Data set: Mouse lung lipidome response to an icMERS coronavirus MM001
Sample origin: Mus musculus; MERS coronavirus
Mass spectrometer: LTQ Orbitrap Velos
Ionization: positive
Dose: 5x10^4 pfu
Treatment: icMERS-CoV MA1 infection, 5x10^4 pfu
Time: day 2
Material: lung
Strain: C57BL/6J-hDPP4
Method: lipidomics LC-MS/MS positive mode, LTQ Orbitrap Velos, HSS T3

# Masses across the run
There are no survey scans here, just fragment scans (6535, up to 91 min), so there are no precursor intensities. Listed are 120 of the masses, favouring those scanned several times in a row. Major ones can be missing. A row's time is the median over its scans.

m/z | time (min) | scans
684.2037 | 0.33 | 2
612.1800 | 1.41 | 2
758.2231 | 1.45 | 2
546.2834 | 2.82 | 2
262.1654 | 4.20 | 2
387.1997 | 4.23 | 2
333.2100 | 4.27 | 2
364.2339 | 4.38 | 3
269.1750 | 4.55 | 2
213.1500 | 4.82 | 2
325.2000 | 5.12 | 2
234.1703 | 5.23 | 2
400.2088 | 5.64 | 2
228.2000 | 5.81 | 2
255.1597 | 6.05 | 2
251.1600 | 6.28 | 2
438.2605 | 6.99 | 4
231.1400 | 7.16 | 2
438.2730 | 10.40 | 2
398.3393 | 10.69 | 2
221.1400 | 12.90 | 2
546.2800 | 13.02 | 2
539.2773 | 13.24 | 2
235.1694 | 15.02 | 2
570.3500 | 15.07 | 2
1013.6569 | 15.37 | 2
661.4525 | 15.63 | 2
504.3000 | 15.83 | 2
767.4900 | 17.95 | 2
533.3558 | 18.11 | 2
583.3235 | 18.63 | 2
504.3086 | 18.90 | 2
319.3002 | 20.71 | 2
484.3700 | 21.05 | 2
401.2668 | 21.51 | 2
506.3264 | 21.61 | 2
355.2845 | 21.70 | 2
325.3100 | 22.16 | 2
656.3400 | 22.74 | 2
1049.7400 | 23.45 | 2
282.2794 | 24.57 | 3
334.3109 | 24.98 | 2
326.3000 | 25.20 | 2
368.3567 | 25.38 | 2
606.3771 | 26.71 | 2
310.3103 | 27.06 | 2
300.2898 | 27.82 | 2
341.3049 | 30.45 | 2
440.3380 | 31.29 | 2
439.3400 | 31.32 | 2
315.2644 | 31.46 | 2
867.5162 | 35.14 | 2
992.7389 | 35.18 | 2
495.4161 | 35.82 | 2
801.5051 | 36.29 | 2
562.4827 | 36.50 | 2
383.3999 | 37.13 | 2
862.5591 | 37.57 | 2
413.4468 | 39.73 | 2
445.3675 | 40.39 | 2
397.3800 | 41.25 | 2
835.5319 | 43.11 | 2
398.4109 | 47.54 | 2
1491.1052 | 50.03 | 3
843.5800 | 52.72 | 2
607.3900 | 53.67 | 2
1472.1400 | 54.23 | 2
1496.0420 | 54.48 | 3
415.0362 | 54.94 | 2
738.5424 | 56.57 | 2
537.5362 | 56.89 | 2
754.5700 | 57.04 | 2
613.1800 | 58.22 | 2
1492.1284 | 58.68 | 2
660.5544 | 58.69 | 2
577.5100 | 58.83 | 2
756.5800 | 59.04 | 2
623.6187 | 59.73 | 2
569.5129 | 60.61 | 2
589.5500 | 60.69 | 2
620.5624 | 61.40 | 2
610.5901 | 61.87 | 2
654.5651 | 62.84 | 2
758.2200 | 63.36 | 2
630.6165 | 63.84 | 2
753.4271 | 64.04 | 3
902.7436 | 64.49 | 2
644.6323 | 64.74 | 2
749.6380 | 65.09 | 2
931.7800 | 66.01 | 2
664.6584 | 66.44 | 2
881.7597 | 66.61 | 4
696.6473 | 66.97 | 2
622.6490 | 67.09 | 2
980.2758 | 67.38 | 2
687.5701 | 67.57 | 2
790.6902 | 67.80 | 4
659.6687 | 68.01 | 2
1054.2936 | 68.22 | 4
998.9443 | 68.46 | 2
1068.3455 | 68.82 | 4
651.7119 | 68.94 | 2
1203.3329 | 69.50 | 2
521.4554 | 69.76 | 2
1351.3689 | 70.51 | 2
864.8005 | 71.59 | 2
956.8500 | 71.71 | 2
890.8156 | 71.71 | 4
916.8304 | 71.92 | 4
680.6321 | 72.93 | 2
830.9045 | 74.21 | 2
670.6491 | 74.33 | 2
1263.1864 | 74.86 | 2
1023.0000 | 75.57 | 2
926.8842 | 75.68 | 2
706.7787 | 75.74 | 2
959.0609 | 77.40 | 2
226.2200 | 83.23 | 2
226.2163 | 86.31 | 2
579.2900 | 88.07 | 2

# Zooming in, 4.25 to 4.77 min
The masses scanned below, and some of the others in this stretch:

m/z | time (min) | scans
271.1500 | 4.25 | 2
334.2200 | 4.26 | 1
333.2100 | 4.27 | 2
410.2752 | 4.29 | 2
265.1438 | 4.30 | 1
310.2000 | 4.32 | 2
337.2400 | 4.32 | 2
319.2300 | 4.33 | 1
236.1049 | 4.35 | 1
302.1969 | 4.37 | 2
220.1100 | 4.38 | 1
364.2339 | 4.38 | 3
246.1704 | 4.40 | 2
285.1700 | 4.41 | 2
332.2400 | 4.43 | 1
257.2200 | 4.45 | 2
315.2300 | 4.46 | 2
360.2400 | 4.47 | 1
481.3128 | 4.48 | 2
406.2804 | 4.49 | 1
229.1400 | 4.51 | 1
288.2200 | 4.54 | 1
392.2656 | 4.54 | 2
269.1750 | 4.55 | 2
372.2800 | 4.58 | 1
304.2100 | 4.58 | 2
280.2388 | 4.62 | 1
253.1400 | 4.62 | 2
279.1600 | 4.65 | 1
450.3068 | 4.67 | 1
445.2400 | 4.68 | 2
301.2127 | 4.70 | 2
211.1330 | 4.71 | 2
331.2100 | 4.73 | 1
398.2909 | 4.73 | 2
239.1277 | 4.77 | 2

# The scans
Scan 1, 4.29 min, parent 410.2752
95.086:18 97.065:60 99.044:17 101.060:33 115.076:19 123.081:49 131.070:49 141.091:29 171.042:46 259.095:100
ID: Small ions: 95.086 C7H11+.

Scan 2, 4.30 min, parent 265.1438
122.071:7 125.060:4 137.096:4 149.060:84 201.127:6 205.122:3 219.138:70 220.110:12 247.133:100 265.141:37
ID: Likely formula C15H20O4 ([M+H]+, ion C15H21O4+). Likely class: Organooxygen compounds.
Structure candidates for C15H20O4 [M+H]+, most likely first:
  5-(4-ethoxyphenyl)-3,3-dimethyl-5-oxopentanoic acid, CCOc1ccc(C(=O)CC(C)(C)CC(=O)O)cc1 (49%)
  other (51%)
Peak formulas, by exact mass:
  m/z 149.060 C9H9O2+ (C6H12O2 lost)
  m/z 201.127 C14H17O+ (CH2O2 + H2O lost)
  m/z 219.138 C14H19O2+ (CH2O2 lost)
  m/z 247.133 C15H19O3+ (H2O lost)
  m/z 265.141 precursor

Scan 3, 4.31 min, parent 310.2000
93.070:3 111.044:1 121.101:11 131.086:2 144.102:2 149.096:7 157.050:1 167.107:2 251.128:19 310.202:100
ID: Ion formula probably C17H28NO4+. Likely class: Fatty Acyls.
Peak formulas, by exact mass:
  m/z 93.070 C7H9+
  m/z 111.044 C6H7O2+ (C11H21NO2 lost)
  m/z 121.101 C9H13+ (C8H15NO4 lost)
  m/z 131.086 C10H11+ (C7H17NO4 lost)
  m/z 144.102 C7H14NO2+ (C10H14O2 lost)
  m/z 149.096 C10H13O+ (C7H15NO3 lost)
  m/z 157.050 C7H9O4+ (C10H19N lost)
  m/z 167.107 C10H15O2+ (C7H13NO2 lost)
  m/z 251.128 C14H19O4+ (C3H9N lost)
  m/z 310.202 precursor

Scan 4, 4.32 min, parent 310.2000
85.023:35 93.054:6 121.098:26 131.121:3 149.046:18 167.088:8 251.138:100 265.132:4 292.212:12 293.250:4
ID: Ion formula probably C17H28NO4+. This scan alone may not settle the call. Some main peaks are unassigned, so the spectrum may be mixed.

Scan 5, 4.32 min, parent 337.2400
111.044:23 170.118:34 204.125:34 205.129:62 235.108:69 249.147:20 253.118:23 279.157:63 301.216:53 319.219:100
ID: No annotation.

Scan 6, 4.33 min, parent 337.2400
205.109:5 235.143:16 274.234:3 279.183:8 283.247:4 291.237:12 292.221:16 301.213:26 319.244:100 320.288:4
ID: Neutral losses: CH3NO to 292.221, CH2O2 to 291.237.

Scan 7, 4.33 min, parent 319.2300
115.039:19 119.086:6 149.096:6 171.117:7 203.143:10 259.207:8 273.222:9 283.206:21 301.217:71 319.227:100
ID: Small ions: 119.086 C9H11+, 115.039 C5H7O3+.

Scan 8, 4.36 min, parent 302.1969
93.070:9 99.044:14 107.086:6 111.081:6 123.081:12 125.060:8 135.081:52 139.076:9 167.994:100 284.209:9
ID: Small ions: 107.086 C8H11+, 93.070 C7H9+.

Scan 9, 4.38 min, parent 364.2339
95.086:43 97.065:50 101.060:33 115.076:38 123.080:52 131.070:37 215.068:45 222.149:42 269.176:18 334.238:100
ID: Small ions: 95.086 C7H11+. Ranked ion formulas (unconfirmed): C17H34NO7+, score 0.26.

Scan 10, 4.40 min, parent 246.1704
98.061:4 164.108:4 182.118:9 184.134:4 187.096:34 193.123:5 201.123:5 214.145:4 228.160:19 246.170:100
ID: Ion formula probably C12H24NO4+.
Peak formulas, by exact mass:
  m/z 98.061 C5H8NO+ (C7H16O3 lost)
  m/z 164.108 C10H14NO+
  m/z 182.118 C10H16NO2+
  m/z 184.134 C10H18NO2+ (C2H6O2 lost)
  m/z 187.096 C9H15O4+ (C3H9N lost)
  m/z 193.123 C12H17O2+ (2 H2O + NH3 lost)
  m/z 214.145 C11H20NO3+ (CH4O lost)
  m/z 228.160 C12H22NO3+ (H2O lost)
  m/z 246.170 precursor

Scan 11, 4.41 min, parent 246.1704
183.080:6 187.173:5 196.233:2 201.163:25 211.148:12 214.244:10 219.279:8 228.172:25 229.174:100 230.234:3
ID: Ion formula probably C12H24NO4+. This scan alone may not settle the call. Some main peaks are unassigned, so the spectrum may be mixed.

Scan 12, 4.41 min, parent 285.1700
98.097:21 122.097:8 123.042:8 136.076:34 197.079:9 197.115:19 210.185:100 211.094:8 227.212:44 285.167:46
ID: Ion formula probably C15H25O5+. This scan alone may not settle the call. Some main peaks are unassigned, so the spectrum may be mixed.

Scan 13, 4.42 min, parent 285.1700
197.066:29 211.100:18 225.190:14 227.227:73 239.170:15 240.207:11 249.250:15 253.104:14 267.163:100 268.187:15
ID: Ion formula probably C15H25O5+. Some main peaks are unassigned, so the spectrum may be mixed.

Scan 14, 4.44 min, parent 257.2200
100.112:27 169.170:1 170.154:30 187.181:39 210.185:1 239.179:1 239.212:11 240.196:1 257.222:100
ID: Likely formula C14H28N2O2 ([M+H]+, ion C14H29N2O2+).
Peak formulas, by exact mass:
  m/z 100.112 C6H14N+ (C8H15NO2 lost)
  m/z 170.154 C10H20NO+ (C4H9NO lost)
  m/z 187.181 C10H23N2O+ (C4H6O lost)
  m/z 239.212 C14H27N2O+ (H2O lost)
  m/z 257.222 precursor

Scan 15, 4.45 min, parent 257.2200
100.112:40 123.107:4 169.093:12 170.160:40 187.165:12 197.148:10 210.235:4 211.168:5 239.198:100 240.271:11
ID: The ion is C14H29N2O2+. This scan alone may not settle the call. Some main peaks are unassigned, so the spectrum may be mixed.

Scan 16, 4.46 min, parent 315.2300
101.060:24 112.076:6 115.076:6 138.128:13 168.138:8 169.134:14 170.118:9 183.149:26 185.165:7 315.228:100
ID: Likely formula C16H30N2O4 ([M+H]+, ion C16H31N2O4+).
Peak formulas, by exact mass:
  m/z 101.060 C5H9O2+
  m/z 112.076 C6H10NO+
  m/z 115.076 C6H11O2+
  m/z 138.128 C9H16N+ (C7H15NO4 lost)
  m/z 168.138 C10H18NO+ (C6H13NO3 lost)
  m/z 169.134 C9H17N2O+ (C7H14O3 lost)
  m/z 170.118 C9H16NO2+ (C7H15NO2 lost)
  m/z 183.149 C10H19N2O+ (C6H12O3 lost)
  m/z 185.165 C10H21N2O+ (C6H10O3 lost)
  m/z 315.228 precursor

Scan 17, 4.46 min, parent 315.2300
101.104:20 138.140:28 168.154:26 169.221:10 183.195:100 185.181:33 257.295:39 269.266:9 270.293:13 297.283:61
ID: Ion formula probably C16H31N2O4+. This scan alone may not settle the call. Some main peaks are unassigned, so the spectrum may be mixed.

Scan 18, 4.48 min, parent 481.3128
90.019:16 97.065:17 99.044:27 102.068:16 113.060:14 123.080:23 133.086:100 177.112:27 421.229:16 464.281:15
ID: Unknown.

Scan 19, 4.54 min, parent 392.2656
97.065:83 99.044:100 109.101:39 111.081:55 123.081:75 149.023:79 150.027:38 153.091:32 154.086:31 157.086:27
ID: The ion is C19H38NO7+.
Peak formulas, by exact mass:
  m/z 97.065 C6H9O+
  m/z 99.044 C5H7O2+
  m/z 109.101 C8H13+
  m/z 111.081 C7H11O+
  m/z 123.081 C8H11O+
  m/z 149.023 C8H5O3+
  m/z 153.091 C9H13O2+
  m/z 154.086 C8H12NO2+
  m/z 157.086 C8H13O3+

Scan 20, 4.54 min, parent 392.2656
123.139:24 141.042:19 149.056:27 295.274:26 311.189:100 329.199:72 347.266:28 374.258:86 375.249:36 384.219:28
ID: The ion is C19H38NO7+. This scan alone may not settle the call. Some main peaks are unassigned, so the spectrum may be mixed.

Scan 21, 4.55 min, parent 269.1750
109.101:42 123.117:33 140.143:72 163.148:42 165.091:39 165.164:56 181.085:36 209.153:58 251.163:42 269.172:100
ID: The ion is C15H25O4+.
Peak formulas, by exact mass:
  m/z 109.101 C8H13+ (C7H12O4 lost)
  m/z 123.117 C9H15+ (C6H10O4 lost)
  m/z 163.148 C12H19+ (C3H6O4 lost)
  m/z 165.091 C10H13O2+ (C5H12O2 lost)
  m/z 165.164 C12H21+ (C3H4O4 lost)
  m/z 181.085 C10H13O3+ (C5H12O lost)
  m/z 209.153 C13H21O2+ (C2H4O2 lost)
  m/z 251.163 C15H23O3+ (H2O lost)

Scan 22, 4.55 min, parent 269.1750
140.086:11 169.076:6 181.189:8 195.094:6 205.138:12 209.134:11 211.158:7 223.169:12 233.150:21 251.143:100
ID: The ion is C15H25O4+. This scan alone may not settle the call. Some main peaks are unassigned, so the spectrum may be mixed.

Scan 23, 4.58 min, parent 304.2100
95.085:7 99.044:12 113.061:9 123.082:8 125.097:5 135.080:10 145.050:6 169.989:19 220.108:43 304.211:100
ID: Small ions: 95.085 C7H11+.

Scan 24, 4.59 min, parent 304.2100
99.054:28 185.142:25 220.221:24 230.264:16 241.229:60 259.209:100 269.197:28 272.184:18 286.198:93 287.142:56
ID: Neutral losses: CH4O to 272.184.

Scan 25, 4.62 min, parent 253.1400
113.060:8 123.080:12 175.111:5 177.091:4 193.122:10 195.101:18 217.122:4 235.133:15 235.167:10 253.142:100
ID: Not annotated.

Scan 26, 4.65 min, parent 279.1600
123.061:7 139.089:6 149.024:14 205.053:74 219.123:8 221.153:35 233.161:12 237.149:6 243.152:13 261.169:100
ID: Ion formula probably C16H23O4+. This scan alone may not settle the call. Some main peaks are unassigned, so the spectrum may be mixed.

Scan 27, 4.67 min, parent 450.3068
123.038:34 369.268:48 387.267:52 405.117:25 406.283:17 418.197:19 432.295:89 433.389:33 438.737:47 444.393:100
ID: Neutral losses: H2O to 432.295.

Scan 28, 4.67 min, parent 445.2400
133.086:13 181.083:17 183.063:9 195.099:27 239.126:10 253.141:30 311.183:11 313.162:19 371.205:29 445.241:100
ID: Ion formula probably C20H38NaO9+.
Peak formulas, by exact mass:
  m/z 133.086 C6H13O3+
  m/z 181.083 C8H14NaO3+
  m/z 183.063 C7H12NaO4+
  m/z 195.099 C9H16NaO3+
  m/z 239.126 C11H20NaO4+
  m/z 253.141 C12H22NaO4+ (C8H16O5 lost)
  m/z 311.183 C15H28NaO5+ (C5H10O4 lost)
  m/z 313.162 C14H26NaO6+ (C6H12O3 lost)
  m/z 445.241 precursor

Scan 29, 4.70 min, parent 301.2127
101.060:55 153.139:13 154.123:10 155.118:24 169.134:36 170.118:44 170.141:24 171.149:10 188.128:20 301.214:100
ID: Ion formula probably C15H29N2O4+. The call may need more than this one scan.
Peak formulas, by exact mass:
  m/z 101.060 C5H9O2+
  m/z 153.139 C9H17N2+ (C6H12O4 lost)
  m/z 154.123 C9H16NO+ (C6H13NO3 lost)
  m/z 155.118 C8H15N2O+ (C7H14O3 lost)
  m/z 169.134 C9H17N2O+ (C6H12O3 lost)
  m/z 170.118 C9H16NO2+ (C6H13NO2 lost)
  m/z 171.149 C9H19N2O+ (C6H10O3 lost)
  m/z 188.128 C9H18NO3+ (C6H11NO lost)
  m/z 301.214 precursor

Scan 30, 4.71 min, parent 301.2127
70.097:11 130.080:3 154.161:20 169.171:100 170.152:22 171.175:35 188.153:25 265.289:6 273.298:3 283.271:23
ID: Neutral losses: C5H8O4 to 169.171. Small ions: 169.171 C10H21N2+. Ranked ion formulas (unconfirmed): C15H29N2O4+, score 0.24.

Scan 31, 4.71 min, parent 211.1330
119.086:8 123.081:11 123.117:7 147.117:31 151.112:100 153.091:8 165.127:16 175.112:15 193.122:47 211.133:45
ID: Likely formula C12H18O3 ([M+H]+, ion C12H19O3+).
Peak formulas, by exact mass:
  m/z 119.086 C9H11+ (C3H8O3 lost)
  m/z 123.081 C8H11O+ (C4H8O2 lost)
  m/z 123.117 C9H15+ (C3H4O3 lost)
  m/z 147.117 C11H15+ (CH2O2 + H2O lost)
  m/z 151.112 C10H15O+ (C2H4O2 lost)
  m/z 153.091 C9H13O2+ (C3H6O lost)
  m/z 165.127 C11H17O+ (CH2O2 lost)
  m/z 175.112 C12H15O+ (2 H2O lost)
  m/z 193.122 C12H17O2+ (H2O lost)
  m/z 211.133 precursor

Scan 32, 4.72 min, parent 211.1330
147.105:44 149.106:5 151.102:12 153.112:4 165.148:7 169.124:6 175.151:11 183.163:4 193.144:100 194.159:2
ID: The ion is C12H19O3+. This scan alone may not settle the call. Some main peaks are unassigned, so the spectrum may be mixed.

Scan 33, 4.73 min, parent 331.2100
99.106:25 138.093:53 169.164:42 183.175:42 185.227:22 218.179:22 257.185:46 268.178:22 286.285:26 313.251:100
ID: No annotation.

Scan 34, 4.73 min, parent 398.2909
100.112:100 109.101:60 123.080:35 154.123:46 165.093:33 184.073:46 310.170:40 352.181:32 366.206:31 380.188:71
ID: Small ions: 109.101 C8H13+, 100.112 C6H14N+.

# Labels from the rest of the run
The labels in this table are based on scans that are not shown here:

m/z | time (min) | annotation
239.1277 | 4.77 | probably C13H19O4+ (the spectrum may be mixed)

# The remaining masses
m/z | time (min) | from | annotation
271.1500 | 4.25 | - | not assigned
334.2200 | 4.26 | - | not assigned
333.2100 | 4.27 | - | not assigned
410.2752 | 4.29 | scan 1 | not assigned
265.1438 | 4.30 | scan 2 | probably C15H20O4 [M+H]+
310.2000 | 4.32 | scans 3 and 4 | tentatively C17H28NO4+
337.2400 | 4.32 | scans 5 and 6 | not assigned
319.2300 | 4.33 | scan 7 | not assigned
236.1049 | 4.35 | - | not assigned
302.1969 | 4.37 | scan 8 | not assigned
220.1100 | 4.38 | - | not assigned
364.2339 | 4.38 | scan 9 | not assigned
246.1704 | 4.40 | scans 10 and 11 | tentatively C12H24NO4+
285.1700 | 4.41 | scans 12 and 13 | tentatively C15H25O5+ (the spectrum may be mixed)
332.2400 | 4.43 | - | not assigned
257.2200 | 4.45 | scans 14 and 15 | probably C14H28N2O2 [M+H]+
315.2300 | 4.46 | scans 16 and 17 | probably C16H30N2O4 [M+H]+
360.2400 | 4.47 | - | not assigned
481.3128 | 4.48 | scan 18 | not assigned
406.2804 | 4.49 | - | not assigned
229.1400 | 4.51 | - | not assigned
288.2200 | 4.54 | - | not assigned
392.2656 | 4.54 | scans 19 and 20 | C19H38NO7+
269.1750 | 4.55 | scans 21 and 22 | C15H25O4+
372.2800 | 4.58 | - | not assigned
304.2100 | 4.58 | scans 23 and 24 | not assigned
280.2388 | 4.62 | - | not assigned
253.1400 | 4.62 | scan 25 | not assigned
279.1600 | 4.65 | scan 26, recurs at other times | tentatively C16H23O4+ (the spectrum may be mixed) (perhaps background, or a peak's tail)
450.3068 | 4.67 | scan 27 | not assigned
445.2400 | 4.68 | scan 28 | tentatively C20H38NaO9+
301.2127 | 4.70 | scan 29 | tentatively C15H29N2O4+
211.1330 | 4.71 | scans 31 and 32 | probably C12H18O3 [M+H]+
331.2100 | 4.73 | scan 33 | not assigned
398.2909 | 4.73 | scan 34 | not assigned